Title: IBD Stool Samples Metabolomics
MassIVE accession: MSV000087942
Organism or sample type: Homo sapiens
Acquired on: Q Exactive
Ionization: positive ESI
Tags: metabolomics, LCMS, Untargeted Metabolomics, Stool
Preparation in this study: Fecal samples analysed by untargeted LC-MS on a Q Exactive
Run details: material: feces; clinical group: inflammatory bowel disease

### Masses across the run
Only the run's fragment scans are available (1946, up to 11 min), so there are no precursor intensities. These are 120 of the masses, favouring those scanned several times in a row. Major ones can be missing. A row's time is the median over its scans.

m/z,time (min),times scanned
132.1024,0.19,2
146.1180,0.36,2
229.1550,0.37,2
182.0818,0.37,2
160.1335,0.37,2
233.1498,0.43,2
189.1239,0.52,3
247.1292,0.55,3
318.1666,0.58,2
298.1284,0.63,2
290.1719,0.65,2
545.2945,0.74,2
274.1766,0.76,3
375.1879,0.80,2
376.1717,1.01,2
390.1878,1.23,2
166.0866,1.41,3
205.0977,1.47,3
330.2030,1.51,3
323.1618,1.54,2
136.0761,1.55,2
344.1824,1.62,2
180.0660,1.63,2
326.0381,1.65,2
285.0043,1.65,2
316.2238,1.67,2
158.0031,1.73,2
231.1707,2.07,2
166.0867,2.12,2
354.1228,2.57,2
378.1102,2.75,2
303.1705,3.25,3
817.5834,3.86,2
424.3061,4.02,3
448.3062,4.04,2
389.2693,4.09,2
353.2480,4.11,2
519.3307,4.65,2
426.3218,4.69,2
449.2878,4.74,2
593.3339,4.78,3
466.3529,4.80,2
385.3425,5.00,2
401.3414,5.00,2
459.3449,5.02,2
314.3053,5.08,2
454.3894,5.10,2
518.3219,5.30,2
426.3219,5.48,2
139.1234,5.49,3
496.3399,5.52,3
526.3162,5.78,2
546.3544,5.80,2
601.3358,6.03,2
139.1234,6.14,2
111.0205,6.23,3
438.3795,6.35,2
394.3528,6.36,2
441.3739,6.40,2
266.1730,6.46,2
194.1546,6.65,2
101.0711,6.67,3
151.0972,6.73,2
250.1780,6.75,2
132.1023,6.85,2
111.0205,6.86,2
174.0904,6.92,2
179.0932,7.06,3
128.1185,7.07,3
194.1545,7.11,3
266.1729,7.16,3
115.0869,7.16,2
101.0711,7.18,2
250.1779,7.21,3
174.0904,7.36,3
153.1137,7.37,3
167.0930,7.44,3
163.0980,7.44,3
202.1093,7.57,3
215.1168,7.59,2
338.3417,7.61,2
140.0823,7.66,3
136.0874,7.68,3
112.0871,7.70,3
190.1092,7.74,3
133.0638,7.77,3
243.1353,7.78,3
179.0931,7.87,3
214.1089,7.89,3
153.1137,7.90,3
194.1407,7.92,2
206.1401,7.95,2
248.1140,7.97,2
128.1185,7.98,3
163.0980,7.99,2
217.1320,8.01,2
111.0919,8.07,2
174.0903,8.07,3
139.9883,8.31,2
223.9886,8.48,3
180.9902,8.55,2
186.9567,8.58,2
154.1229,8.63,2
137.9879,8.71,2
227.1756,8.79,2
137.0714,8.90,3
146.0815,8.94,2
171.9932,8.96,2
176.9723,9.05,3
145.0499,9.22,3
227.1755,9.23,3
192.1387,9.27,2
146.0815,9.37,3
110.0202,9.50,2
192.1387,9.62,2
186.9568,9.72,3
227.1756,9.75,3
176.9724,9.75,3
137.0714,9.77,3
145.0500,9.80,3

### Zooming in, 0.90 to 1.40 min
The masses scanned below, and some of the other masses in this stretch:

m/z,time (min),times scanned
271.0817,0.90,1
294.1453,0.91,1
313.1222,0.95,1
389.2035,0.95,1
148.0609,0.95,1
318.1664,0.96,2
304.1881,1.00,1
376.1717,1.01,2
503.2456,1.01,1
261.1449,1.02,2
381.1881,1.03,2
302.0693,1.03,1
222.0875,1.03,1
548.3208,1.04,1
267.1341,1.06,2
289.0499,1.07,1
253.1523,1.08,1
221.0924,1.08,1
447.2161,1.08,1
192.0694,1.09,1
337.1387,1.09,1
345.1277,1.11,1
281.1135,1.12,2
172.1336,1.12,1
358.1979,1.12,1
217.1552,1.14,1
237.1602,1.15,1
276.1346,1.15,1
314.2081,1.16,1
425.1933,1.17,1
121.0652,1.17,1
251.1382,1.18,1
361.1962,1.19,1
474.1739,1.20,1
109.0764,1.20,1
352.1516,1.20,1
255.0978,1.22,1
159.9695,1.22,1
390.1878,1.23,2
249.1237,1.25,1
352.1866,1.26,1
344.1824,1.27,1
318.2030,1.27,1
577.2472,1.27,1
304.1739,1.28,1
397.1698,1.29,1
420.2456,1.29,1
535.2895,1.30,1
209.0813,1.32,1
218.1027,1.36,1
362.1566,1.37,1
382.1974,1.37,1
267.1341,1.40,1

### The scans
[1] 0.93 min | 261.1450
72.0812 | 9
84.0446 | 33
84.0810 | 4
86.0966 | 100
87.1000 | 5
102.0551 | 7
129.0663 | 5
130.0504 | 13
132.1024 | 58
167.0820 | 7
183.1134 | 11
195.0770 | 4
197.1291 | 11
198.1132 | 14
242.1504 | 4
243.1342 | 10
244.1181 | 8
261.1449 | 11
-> Level 3: C11H20N2O5 | [M+H]+ | gamma-Glutamylleucine or isomer | CC(C)CC(N=C(O)CCC(N)C(=O)O)C(=O)O.
Assigned peaks: 84.0446: C4H6NO+; 86.0966: C5H12N+; 102.0551: C4H8NO2+; 130.0504: C5H8NO3+; 132.1024: C6H14NO2+; 198.1132: C10H16NO3+ (loss of CH5NO2); 243.1342: C11H19N2O4+ (loss of H2O); 244.1181: C11H18NO5+ (loss of NH3); 261.1449: C11H21N2O5+ precursor

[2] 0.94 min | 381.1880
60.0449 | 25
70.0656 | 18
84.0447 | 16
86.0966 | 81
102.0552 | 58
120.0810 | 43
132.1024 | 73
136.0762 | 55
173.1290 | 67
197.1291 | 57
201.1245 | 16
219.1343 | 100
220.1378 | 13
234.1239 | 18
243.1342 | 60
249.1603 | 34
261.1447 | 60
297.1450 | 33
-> Ion C15H29N2O9+, likely [M+H]+ of C15H28N2O9; structure open. Estimated probability 0.72.
Assigned peaks: 60.0449: C2H6NO+; 70.0656: C4H8N+; 84.0447: C4H6NO+; 86.0966: C5H12N+; 102.0552: C4H8NO2+; 120.0810: C8H10N+; 132.1024: C6H14NO2+; 136.0762: C8H10NO+; 173.1290: C8H17N2O2+; 197.1291: C10H17N2O2+; 201.1245: C9H17N2O3+; 219.1343: C9H19N2O4+; 243.1342: C11H19N2O4+; 249.1603: C14H21N2O2+; 261.1447: C11H21N2O5+; 297.1450: C14H21N2O5+

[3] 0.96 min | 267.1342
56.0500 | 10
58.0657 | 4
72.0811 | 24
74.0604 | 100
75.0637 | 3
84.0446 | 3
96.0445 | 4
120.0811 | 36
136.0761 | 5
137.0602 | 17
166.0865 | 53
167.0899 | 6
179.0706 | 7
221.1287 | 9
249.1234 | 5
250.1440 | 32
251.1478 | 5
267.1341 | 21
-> [M+H]+, C13H18N2O4, CC(O)C(N)C(=O)NC(Cc1ccccc1)C(=O)O, H-Thr-Phe-OH [level 2].
Assigned peaks: 56.0500: C3H6N+; 58.0657: C3H8N+; 72.0811: C4H10N+; 74.0604: C3H8NO+; 84.0446: C4H6NO+; 120.0811: C8H10N+ phenylalanine immonium; 136.0761: C8H10NO+; 137.0602: C8H9O2+; 166.0865: C9H12NO2+ (*NC(Cc1ccccc1)C(=O)O); 221.1287: C12H17N2O2+ (loss of CH2O2); 249.1234: C13H17N2O3+ (loss of H2O); 267.1341: C13H19N2O4+ precursor

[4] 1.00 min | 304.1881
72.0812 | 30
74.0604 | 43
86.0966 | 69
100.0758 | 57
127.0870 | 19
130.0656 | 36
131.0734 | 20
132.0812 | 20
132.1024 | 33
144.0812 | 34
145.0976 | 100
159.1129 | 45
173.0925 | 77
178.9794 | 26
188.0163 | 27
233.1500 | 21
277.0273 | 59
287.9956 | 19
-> Ion C13H26N3O5+, likely [M+H]+ of C13H25N3O5; structure open. Estimated probability 0.95.
Possible structures for C13H25N3O5 [M+H]+ (probability): Thr-Ala-Ile, CCC(C)C(NC(=O)C(C)NC(=O)C(N)C(C)O)C(=O)O 8%; Thr-Ala-Leu, CC(C)CC(NC(=O)C(C)NC(=O)C(N)C(C)O)C(=O)O 5%; Ala-Thr-Ile, CCC(C)C(NC(=O)C(NC(=O)C(C)N)C(C)O)C(=O)O 3%; not listed 84%
Assigned peaks: 72.0812: C4H10N+; 74.0604: C3H8NO+; 86.0966: C5H12N+; 100.0758: C5H10NO+; 127.0870: C6H11N2O+; 130.0656: C9H8N+; 131.0734: C9H9N+•; 132.0812: C9H10N+; 132.1024: C6H14NO2+; 144.0812: C10H10N+; 145.0976: C6H13N2O2+; 159.1129: C7H15N2O2+; 173.0925: C7H13N2O3+; 233.1500: C10H21N2O4+ (loss of C3H5NO)

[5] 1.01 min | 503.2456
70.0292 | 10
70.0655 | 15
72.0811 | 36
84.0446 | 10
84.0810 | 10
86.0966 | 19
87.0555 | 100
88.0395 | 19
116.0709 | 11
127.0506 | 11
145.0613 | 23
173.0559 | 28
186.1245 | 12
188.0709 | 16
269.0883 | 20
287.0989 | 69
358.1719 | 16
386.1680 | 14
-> Ion C20H35N6O9+, likely [M+H]+ of C20H34N6O9; structure open. Estimated probability 0.97.
Assigned peaks: 70.0292: C3H4NO+; 70.0655: C4H8N+; 72.0811: C4H10N+; 84.0446: C4H6NO+; 84.0810: C5H10N+; 86.0966: C5H12N+; 87.0555: C3H7N2O+; 88.0395: C3H6NO2+; 116.0709: C5H10NO2+; 127.0506: C5H7N2O2+; 145.0613: C5H9N2O3+; 173.0559: C6H9N2O4+; 186.1245: C8H16N3O2+; 188.0709: C11H10NO2+; 269.0883: C10H13N4O5+; 287.0989: C10H15N4O6+; 358.1719: C14H24N5O6+; 386.1680: C15H24N5O7+

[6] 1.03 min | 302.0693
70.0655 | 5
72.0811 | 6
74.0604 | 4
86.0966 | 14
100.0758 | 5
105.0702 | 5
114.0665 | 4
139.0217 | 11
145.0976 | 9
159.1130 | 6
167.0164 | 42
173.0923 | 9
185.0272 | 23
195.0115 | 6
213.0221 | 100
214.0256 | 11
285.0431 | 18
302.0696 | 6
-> The ion is C12H16NO6S+. Estimated probability 0.98. Class: Carboxylic acids and derivatives.
Possible structures for C12H15NO6S [M+H]+ (probability): NC(CSc1cc(CCC(=O)O)cc(O)c1O)C(=O)O (in silico) 12%; not listed 88%
Assigned peaks: 70.0655: C4H8N+; 72.0811: C4H10N+; 74.0604: C3H8NO+; 86.0966: C5H12N+; 100.0758: C5H10NO+; 105.0702: C8H9+; 139.0217: C7H7OS+; 167.0164: C8H7O2S+; 185.0272: C8H9O3S+; 195.0115: C9H7O3S+; 213.0221: C9H9O4S+ (loss of C3H7NO2); 285.0431: C12H13O6S+ (loss of NH3); 302.0696: C12H16NO6S+ precursor

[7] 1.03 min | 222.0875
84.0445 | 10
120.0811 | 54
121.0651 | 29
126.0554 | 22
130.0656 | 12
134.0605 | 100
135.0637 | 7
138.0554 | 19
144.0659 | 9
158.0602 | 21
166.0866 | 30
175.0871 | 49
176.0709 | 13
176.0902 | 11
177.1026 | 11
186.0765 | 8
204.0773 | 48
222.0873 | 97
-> Ion C10H12N3O3+, likely [M+H]+ of C10H11N3O3; structure open. Estimated probability 0.82.
Assigned peaks: 84.0445: C4H6NO+; 120.0811: C8H10N+; 121.0651: C8H9O+; 126.0554: C6H8NO2+ (loss of C4H4N2O); 130.0656: C9H8N+ (loss of CH4N2O3); 134.0605: C8H8NO+ (loss of C2H4N2O2); 138.0554: C7H8NO2+ (loss of C3H4N2O); 144.0659: C6H10NO3+ (loss of C4H2N2); 166.0866: C9H12NO2+ (loss of CN2O); 204.0773: C10H10N3O2+ (loss of H2O); 222.0873: C10H12N3O3+ precursor

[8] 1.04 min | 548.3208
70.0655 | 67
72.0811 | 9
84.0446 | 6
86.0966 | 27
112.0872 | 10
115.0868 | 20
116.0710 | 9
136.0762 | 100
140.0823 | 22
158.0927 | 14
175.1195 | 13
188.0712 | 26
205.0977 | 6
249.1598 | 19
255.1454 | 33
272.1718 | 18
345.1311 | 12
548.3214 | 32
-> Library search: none. Formula: undetermined. Fragments with one fitting formula: 158.0927 C6H12N3O2+, 140.0823 C6H10N3O+, 136.0762 C8H10NO+, 116.0710 C5H10NO2+, 115.0868 C5H11N2O+, 112.0872 C5H10N3+, 86.0966 C5H12N+, 84.0446 C4H6NO+, 72.0811 C4H10N+, 70.0655 C4H8N+. Often a marker: 136.0762 (tyrosine immonium), 86.0966 (leucine or isoleucine immonium), 70.0655 (proline immonium); isomers are possible.

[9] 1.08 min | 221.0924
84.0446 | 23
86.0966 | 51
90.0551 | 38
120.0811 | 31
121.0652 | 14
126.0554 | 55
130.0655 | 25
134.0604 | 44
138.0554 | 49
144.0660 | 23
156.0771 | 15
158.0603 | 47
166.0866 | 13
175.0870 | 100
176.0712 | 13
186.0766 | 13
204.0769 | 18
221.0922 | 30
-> The ion is C11H13N2O3+. Estimated probability 1.00.
Assigned peaks: 84.0446: C4H6NO+; 90.0551: C3H8NO2+; 120.0811: C8H10N+; 121.0652: C8H9O+; 126.0554: C6H8NO2+ (loss of C5H5NO); 130.0655: C9H8N+ (loss of C2H5NO3); 134.0604: C8H8NO+ (loss of C3H5NO2); 138.0554: C7H8NO2+ (loss of C4H5NO); 144.0660: C6H10NO3+ (loss of C5H3N); 158.0603: C10H8NO+ (loss of CH5NO2); 166.0866: C9H12NO2+ (loss of C2HNO); 175.0870: C10H11N2O+ (loss of CH2O2); 176.0712: C10H10NO2+ (loss of CH3NO); 221.0922: C11H13N2O3+ precursor

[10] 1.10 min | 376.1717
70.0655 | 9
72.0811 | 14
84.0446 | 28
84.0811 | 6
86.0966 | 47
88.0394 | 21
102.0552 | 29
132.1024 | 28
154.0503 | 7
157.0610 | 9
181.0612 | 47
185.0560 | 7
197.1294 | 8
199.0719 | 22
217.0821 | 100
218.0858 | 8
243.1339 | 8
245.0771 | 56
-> Ion C15H26N3O8+, likely [M+H]+ of C15H25N3O8; structure open. Estimated probability 0.98.
Possible structures for C15H25N3O8 [M+H]+ (probability): Asp-Glu-Leu, CC(C)CC(NC(=O)C(CCC(=O)O)NC(=O)C(N)CC(=O)O)C(=O)O 10%; Asp-Glu-Ile, CCC(C)C(NC(=O)C(CCC(=O)O)NC(=O)C(N)CC(=O)O)C(=O)O 7%; Glu-Asp-Ile, CCC(C)C(NC(=O)C(CC(=O)O)NC(=O)C(N)CCC(=O)O)C(=O)O 4%; not listed 79%
Assigned peaks: 70.0655: C4H8N+; 72.0811: C4H10N+; 84.0446: C4H6NO+; 84.0811: C5H10N+; 86.0966: C5H12N+; 88.0394: C3H6NO2+; 102.0552: C4H8NO2+; 132.1024: C6H14NO2+; 154.0503: C7H8NO3+; 157.0610: C6H9N2O3+; 181.0612: C8H9N2O3+; 185.0560: C7H9N2O4+; 197.1294: C10H17N2O2+; 199.0719: C8H11N2O4+; 217.0821: C8H13N2O5+; 243.1339: C11H19N2O4+; 245.0771: C9H13N2O6+

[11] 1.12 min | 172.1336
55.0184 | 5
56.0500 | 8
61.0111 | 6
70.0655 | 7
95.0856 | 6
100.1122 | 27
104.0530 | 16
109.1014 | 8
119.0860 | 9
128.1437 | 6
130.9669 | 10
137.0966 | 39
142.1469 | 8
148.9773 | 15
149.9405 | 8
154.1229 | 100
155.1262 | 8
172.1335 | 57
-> Likely gabapentin, NCC1(CC(=O)O)CCCCC1 or a close isomer (C9H17NO2, [M+H]+). Estimated probability 0.86.
Possible structures for C9H17NO2 [M+H]+ (probability): gabapentin, NCC1(CC(=O)O)CCCCC1 44%; not listed 56%
Assigned peaks: 55.0184: C3H3O+; 56.0500: C3H6N+; 70.0655: C4H8N+; 95.0856: C7H11+ (loss of C2H7NO2); 100.1122: C6H14N+ (loss of C3H4O2); 109.1014: C8H13+ (loss of CH5NO2); 119.0860: C9H11+ (loss of 2 H2O + NH3); 128.1437: C8H18N+ (loss of CO2); 137.0966: C9H13O+ (loss of H2O + NH3); 154.1229: C9H16NO+ (loss of H2O); 172.1335: C9H18NO2+ precursor

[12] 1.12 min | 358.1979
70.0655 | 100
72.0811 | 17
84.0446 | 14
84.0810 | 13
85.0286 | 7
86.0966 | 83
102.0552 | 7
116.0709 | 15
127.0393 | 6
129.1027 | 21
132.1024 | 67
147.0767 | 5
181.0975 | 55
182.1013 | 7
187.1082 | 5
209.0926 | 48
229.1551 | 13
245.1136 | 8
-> Ion C16H28N3O6+, likely [M+H]+ of C16H27N3O6; structure open. Estimated probability 0.97.
Possible structures for C16H27N3O6 [M+H]+ (probability): Glu-Pro-Ile, CCC(C)C(NC(=O)C1CCCN1C(=O)C(N)CCC(=O)O)C(=O)O 15%; Glu-Pro-Leu, CC(C)CC(NC(=O)C1CCCN1C(=O)C(N)CCC(=O)O)C(=O)O 8%; Glu-Ile-Pro, CCC(C)C(NC(=O)C(N)CCC(=O)O)C(=O)N1CCCC1C(=O)O 6%; not listed 71%
Assigned peaks: 70.0655: C4H8N+; 72.0811: C4H10N+; 84.0446: C4H6NO+; 84.0810: C5H10N+; 85.0286: C4H5O2+; 86.0966: C5H12N+; 102.0552: C4H8NO2+; 116.0709: C5H10NO2+; 127.0393: C6H7O3+; 129.1027: C6H13N2O+; 132.1024: C6H14NO2+; 147.0767: C5H11N2O3+; 181.0975: C9H13N2O2+; 187.1082: C8H15N2O3+; 209.0926: C10H13N2O3+; 229.1551: C11H21N2O3+; 245.1136: C10H17N2O5+

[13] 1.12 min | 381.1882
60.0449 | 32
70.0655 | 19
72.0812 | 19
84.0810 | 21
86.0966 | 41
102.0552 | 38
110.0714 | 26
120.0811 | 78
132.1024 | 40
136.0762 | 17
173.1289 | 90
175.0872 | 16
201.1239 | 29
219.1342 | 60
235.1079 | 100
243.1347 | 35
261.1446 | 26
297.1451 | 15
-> Ion C15H29N2O9+, likely [M+H]+ of C15H28N2O9; structure open. Estimated probability 0.95. Class: Carboxylic acids and derivatives.
Assigned peaks: 60.0449: C2H6NO+; 70.0655: C4H8N+; 72.0812: C4H10N+; 84.0810: C5H10N+; 86.0966: C5H12N+; 102.0552: C4H8NO2+; 120.0811: C8H10N+; 132.1024: C6H14NO2+; 136.0762: C8H10NO+; 173.1289: C8H17N2O2+; 175.0872: C10H11N2O+; 201.1239: C9H17N2O3+; 219.1342: C9H19N2O4+; 235.1079: C12H15N2O3+; 243.1347: C11H19N2O4+; 261.1446: C11H21N2O5+; 297.1451: C14H21N2O5+

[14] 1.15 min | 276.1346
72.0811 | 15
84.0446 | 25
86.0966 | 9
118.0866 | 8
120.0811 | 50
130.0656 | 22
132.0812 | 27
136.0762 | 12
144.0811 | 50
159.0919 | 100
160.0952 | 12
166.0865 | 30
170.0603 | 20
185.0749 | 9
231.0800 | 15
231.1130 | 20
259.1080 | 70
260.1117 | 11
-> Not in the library, but it fragments like Trp-Phe (NC(Cc1c[nH]c2ccccc12)C(=O)NC(Cc1ccccc1)C(=O)O) offset by -76.0313 = -C6H4. Likely C14H17N3O3, observed as [M+H]+. The scaffold is a hypothesis.
Assigned peaks: 84.0446: C4H6NO+; 120.0811: C8H10N+; 130.0656: C9H8N+; 132.0812: C9H10N+; 144.0811: C10H10N+; 159.0919: C10H11N2+; 166.0865: C9H12NO2+; 170.0603: C11H8NO+; 231.1130: C13H15N2O2+ (loss of CH3NO); 259.1080: C14H15N2O3+ (loss of NH3)

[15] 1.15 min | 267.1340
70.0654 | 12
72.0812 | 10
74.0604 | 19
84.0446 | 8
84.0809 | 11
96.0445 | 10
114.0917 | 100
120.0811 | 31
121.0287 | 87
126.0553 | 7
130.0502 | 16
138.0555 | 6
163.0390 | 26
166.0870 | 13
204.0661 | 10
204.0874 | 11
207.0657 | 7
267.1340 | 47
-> Ion C13H19N2O4+, likely [M+H]+ of C13H18N2O4; structure open. Estimated probability 0.83.
Assigned peaks: 70.0654: C4H8N+; 72.0812: C4H10N+; 74.0604: C3H8NO+; 84.0446: C4H6NO+; 84.0809: C5H10N+; 96.0445: C5H6NO+; 114.0917: C6H12NO+; 120.0811: C8H10N+; 121.0287: C7H5O2+; 126.0553: C6H8NO2+; 130.0502: C5H8NO3+; 138.0555: C7H8NO2+; 163.0390: C9H7O3+; 166.0870: C9H12NO2+; 204.0661: C11H10NO3+; 207.0657: C11H11O4+ (loss of C2H8N2); 267.1340: C13H19N2O4+ precursor

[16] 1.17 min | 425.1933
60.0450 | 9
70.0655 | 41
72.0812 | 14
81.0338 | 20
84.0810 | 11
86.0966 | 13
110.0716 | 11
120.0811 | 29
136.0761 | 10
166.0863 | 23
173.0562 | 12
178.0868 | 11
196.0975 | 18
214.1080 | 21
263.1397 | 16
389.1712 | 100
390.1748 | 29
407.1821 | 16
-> Ion C20H29N2O8+, likely [M+H]+ of C20H28N2O8; structure open. Estimated probability 0.94.
Possible structures for C20H28N2O8 [M+H]+ (probability): O=C(O)C(Cc1ccccc1)NC(=O)C1CCCN1CC(=O)C(O)C(O)C(O)CO (in silico) 10%; O=C(O)C(Cc1ccccc1)NC(=O)C1CCCN1CC1(O)OC(CO)C(O)C1O (in silico) 9%; not listed 81%
Assigned peaks: 60.0450: C2H6NO+; 70.0655: C4H8N+; 72.0812: C4H10N+; 81.0338: C5H5O+; 84.0810: C5H10N+; 86.0966: C5H12N+; 120.0811: C8H10N+; 136.0761: C8H10NO+; 166.0863: C9H12NO2+; 173.0562: C6H9N2O4+; 178.0868: C10H12NO2+; 196.0975: C10H14NO3+; 214.1080: C10H16NO4+; 263.1397: C14H19N2O3+; 389.1712: C20H25N2O6+ (loss of 2 H2O); 407.1821: C20H27N2O7+ (loss of H2O)

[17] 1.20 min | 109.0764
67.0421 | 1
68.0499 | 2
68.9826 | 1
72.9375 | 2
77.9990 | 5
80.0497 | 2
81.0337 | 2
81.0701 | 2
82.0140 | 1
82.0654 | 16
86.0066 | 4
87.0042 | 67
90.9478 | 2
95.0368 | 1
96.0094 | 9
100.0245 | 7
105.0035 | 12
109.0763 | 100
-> Ion C6H9N2+, likely [M+H]+ of C6H8N2; structure open.

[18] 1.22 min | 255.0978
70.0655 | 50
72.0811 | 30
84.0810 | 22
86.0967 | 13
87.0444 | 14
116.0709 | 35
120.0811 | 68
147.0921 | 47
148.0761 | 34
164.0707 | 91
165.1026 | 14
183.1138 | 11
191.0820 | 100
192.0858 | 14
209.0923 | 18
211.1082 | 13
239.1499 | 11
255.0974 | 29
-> The ion is C11H15N2O5+. Estimated probability 0.99. Class: Carboxylic acids and derivatives.
Assigned peaks: 70.0655: C4H8N+; 72.0811: C4H10N+; 84.0810: C5H10N+; 86.0967: C5H12N+; 87.0444: C4H7O2+; 116.0709: C5H10NO2+; 120.0811: C8H10N+; 147.0921: C9H11N2+; 148.0761: C9H10NO+; 164.0707: C9H10NO2+ (loss of C2H5NO3); 165.1026: C9H13N2O+ (loss of C2H2O4); 183.1138: C9H15N2O2+ (loss of C2O3); 191.0820: C10H11N2O2+ (loss of CH2O2 + H2O); 209.0923: C10H13N2O3+ (loss of CH2O2); 211.1082: C10H15N2O3+ (loss of CO2); 255.0974: C11H15N2O5+ precursor

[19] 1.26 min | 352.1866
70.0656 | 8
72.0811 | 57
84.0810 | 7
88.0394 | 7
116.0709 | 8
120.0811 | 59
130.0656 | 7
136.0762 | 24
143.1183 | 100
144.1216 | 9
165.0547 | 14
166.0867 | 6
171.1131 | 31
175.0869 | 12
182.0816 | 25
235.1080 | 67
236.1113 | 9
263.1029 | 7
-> Ion C17H26N3O5+, likely [M+H]+ of C17H25N3O5; structure open. Estimated probability 0.94.
Possible structures for C17H25N3O5 [M+H]+ (probability): Val-Ala-Tyr, CC(NC(=O)C(N)C(C)C)C(=O)NC(Cc1ccc(O)cc1)C(=O)O 16%; not listed 84%
Assigned peaks: 70.0656: C4H8N+; 72.0811: C4H10N+; 84.0810: C5H10N+; 88.0394: C3H6NO2+; 116.0709: C5H10NO2+; 120.0811: C8H10N+; 130.0656: C9H8N+; 136.0762: C8H10NO+; 143.1183: C7H15N2O+; 165.0547: C9H9O3+; 166.0867: C9H12NO2+; 171.1131: C8H15N2O2+; 175.0869: C10H11N2O+; 182.0816: C9H12NO3+; 235.1080: C12H15N2O3+; 263.1029: C13H15N2O4+ (loss of C4H11NO)

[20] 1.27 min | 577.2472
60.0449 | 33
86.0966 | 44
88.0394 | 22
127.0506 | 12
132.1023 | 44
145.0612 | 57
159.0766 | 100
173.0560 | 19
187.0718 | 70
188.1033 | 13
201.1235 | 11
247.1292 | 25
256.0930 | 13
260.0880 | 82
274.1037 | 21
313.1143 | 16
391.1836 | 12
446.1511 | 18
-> Ion C22H37N6O12+, likely [M+H]+ of C22H36N6O12; structure open. Estimated probability 0.99.
Assigned peaks: 60.0449: C2H6NO+; 86.0966: C5H12N+; 88.0394: C3H6NO2+; 127.0506: C5H7N2O2+; 132.1023: C6H14NO2+; 145.0612: C5H9N2O3+; 159.0766: C6H11N2O3+; 173.0560: C6H9N2O4+; 187.0718: C7H11N2O4+; 188.1033: C7H14N3O3+; 201.1235: C9H17N2O3+; 247.1292: C10H19N2O5+; 256.0930: C10H14N3O5+; 260.0880: C9H14N3O6+; 274.1037: C10H16N3O6+; 391.1836: C15H27N4O8+

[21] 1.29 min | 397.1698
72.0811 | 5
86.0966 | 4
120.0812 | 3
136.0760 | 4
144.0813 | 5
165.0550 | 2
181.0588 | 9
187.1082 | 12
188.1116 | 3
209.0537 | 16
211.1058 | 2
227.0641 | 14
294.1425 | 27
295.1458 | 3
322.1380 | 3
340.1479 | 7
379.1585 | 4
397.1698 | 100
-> Ion C15H26N4NaO7+, likely [M+Na]+ of C15H26N4O7; structure open. Estimated probability 0.98.
Assigned peaks: 72.0811: C4H10N+; 86.0966: C5H12N+; 120.0812: C8H10N+; 136.0760: C8H10NO+; 144.0813: C10H10N+; 165.0550: C9H9O3+; 181.0588: C6H10N2NaO3+; 187.1082: C8H15N2O3+; 209.0537: C7H10N2NaO4+; 211.1058: C8H16N2NaO3+; 227.0641: C7H12N2NaO5+; 294.1425: C12H21N3NaO4+; 322.1380: C13H21N3NaO5+ (loss of C2H5NO2); 340.1479: C13H23N3NaO6+ (loss of C2H3NO); 379.1585: C15H24N4NaO6+ (loss of H2O); 397.1698: C15H26N4NaO7+ precursor

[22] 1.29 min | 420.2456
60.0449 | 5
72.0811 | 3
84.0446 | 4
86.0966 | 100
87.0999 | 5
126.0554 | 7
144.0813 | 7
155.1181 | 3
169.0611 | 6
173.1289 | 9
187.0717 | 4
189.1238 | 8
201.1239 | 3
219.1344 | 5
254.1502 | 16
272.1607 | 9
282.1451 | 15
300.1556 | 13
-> Ion C17H34N5O7+, likely [M+NH4]+ of C17H30N4O7; structure open. Estimated probability 0.93.
Assigned peaks: 60.0449: C2H6NO+; 86.0966: C5H12N+; 126.0554: C6H8NO2+; 144.0813: C10H10N+; 169.0611: C7H9N2O3+; 173.1289: C8H17N2O2+; 189.1238: C8H17N2O3+; 219.1344: C9H19N2O4+; 254.1502: C12H20N3O3+; 272.1607: C12H22N3O4+; 300.1556: C13H22N3O5+

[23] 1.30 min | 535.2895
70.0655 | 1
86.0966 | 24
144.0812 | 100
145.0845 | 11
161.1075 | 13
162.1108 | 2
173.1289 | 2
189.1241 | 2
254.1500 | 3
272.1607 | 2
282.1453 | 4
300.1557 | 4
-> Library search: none. Ranked ion formulas (unconfirmed): C28H40N4NaO5+, score 0.10. Fragments with one fitting formula: 161.1075 C10H13N2+, 144.0812 C10H10N+, 86.0966 C5H12N+. Often a marker: 86.0966 (leucine or isoleucine immonium); isomers are possible.

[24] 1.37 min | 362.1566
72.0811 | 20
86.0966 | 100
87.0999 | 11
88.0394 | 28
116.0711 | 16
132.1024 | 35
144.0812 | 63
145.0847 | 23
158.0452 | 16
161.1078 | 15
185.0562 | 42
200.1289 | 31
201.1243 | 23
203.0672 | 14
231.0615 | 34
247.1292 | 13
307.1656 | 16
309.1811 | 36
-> Ion C14H24N3O8+, likely [M+H]+ of C14H23N3O8; structure open. Estimated probability 0.97.
Possible structures for C14H23N3O8 [M+H]+ (probability): Asp-Asp-Ile, CCC(C)C(NC(=O)C(CC(=O)O)NC(=O)C(N)CC(=O)O)C(=O)O 11%; Asp-Asp-Leu, CC(C)CC(NC(=O)C(CC(=O)O)NC(=O)C(N)CC(=O)O)C(=O)O 10%; not listed 79%
Assigned peaks: 72.0811: C4H10N+; 86.0966: C5H12N+; 88.0394: C3H6NO2+; 116.0711: C5H10NO2+; 132.1024: C6H14NO2+; 144.0812: C10H10N+; 158.0452: C6H8NO4+; 161.1078: C10H13N2+; 185.0562: C7H9N2O4+; 200.1289: C10H18NO3+; 201.1243: C9H17N2O3+; 203.0672: C7H11N2O5+; 231.0615: C8H11N2O6+; 247.1292: C10H19N2O5+

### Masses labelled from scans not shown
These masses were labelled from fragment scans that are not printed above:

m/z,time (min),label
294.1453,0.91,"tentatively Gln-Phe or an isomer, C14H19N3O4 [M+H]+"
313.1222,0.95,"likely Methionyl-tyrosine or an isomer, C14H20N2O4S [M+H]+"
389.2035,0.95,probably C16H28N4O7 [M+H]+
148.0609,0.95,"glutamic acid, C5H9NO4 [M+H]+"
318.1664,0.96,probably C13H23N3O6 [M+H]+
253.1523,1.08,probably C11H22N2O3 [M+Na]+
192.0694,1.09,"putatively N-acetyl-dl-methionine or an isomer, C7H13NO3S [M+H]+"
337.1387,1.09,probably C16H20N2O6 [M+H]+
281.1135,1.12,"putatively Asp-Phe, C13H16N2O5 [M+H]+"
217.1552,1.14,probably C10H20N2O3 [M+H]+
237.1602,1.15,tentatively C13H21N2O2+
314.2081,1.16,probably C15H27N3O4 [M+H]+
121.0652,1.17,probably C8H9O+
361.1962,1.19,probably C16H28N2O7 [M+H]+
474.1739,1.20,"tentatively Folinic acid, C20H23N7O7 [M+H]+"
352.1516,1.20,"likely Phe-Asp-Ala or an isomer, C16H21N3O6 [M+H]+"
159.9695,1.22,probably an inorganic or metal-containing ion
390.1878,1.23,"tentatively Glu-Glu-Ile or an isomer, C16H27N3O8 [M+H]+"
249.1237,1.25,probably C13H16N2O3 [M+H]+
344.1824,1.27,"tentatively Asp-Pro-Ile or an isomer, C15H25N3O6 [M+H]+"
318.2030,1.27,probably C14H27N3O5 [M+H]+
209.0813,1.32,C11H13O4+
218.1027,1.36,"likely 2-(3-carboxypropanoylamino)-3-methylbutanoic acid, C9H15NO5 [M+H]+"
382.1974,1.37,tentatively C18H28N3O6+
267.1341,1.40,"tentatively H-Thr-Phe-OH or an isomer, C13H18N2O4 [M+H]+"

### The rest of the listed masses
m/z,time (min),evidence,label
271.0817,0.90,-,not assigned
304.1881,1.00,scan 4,probably C13H25N3O5 [M+H]+
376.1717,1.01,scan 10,probably C15H25N3O8 [M+H]+
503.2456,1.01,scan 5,probably C20H34N6O9 [M+H]+
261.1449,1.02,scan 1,"tentatively gamma-Glutamylleucine or an isomer, C11H20N2O5 [M+H]+"
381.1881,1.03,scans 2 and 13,probably C15H28N2O9 [M+H]+
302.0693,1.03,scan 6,C12H16NO6S+
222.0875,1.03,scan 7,probably C10H11N3O3 [M+H]+
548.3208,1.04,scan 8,not assigned
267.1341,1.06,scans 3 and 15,"putatively H-Thr-Phe-OH, C13H18N2O4 [M+H]+"
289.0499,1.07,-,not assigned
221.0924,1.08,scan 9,C11H13N2O3+
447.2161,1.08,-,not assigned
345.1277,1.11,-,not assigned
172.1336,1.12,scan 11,"likely gabapentin or an isomer, C9H17NO2 [M+H]+"
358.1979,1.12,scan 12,probably C16H27N3O6 [M+H]+
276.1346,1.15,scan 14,probably C14H17N3O3 [M+H]+
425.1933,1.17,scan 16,probably C20H28N2O8 [M+H]+
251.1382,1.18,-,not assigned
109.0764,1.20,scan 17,probably C6H8N2 [M+H]+
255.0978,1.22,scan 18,C11H15N2O5+
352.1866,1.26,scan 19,probably C17H25N3O5 [M+H]+
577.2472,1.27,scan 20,probably C22H36N6O12 [M+H]+
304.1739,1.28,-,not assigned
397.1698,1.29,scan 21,probably C15H26N4O7 [M+Na]+
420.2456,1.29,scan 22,probably C17H30N4O7 [M+NH4]+
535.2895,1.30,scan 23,not assigned
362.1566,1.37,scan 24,probably C14H23N3O8 [M+H]+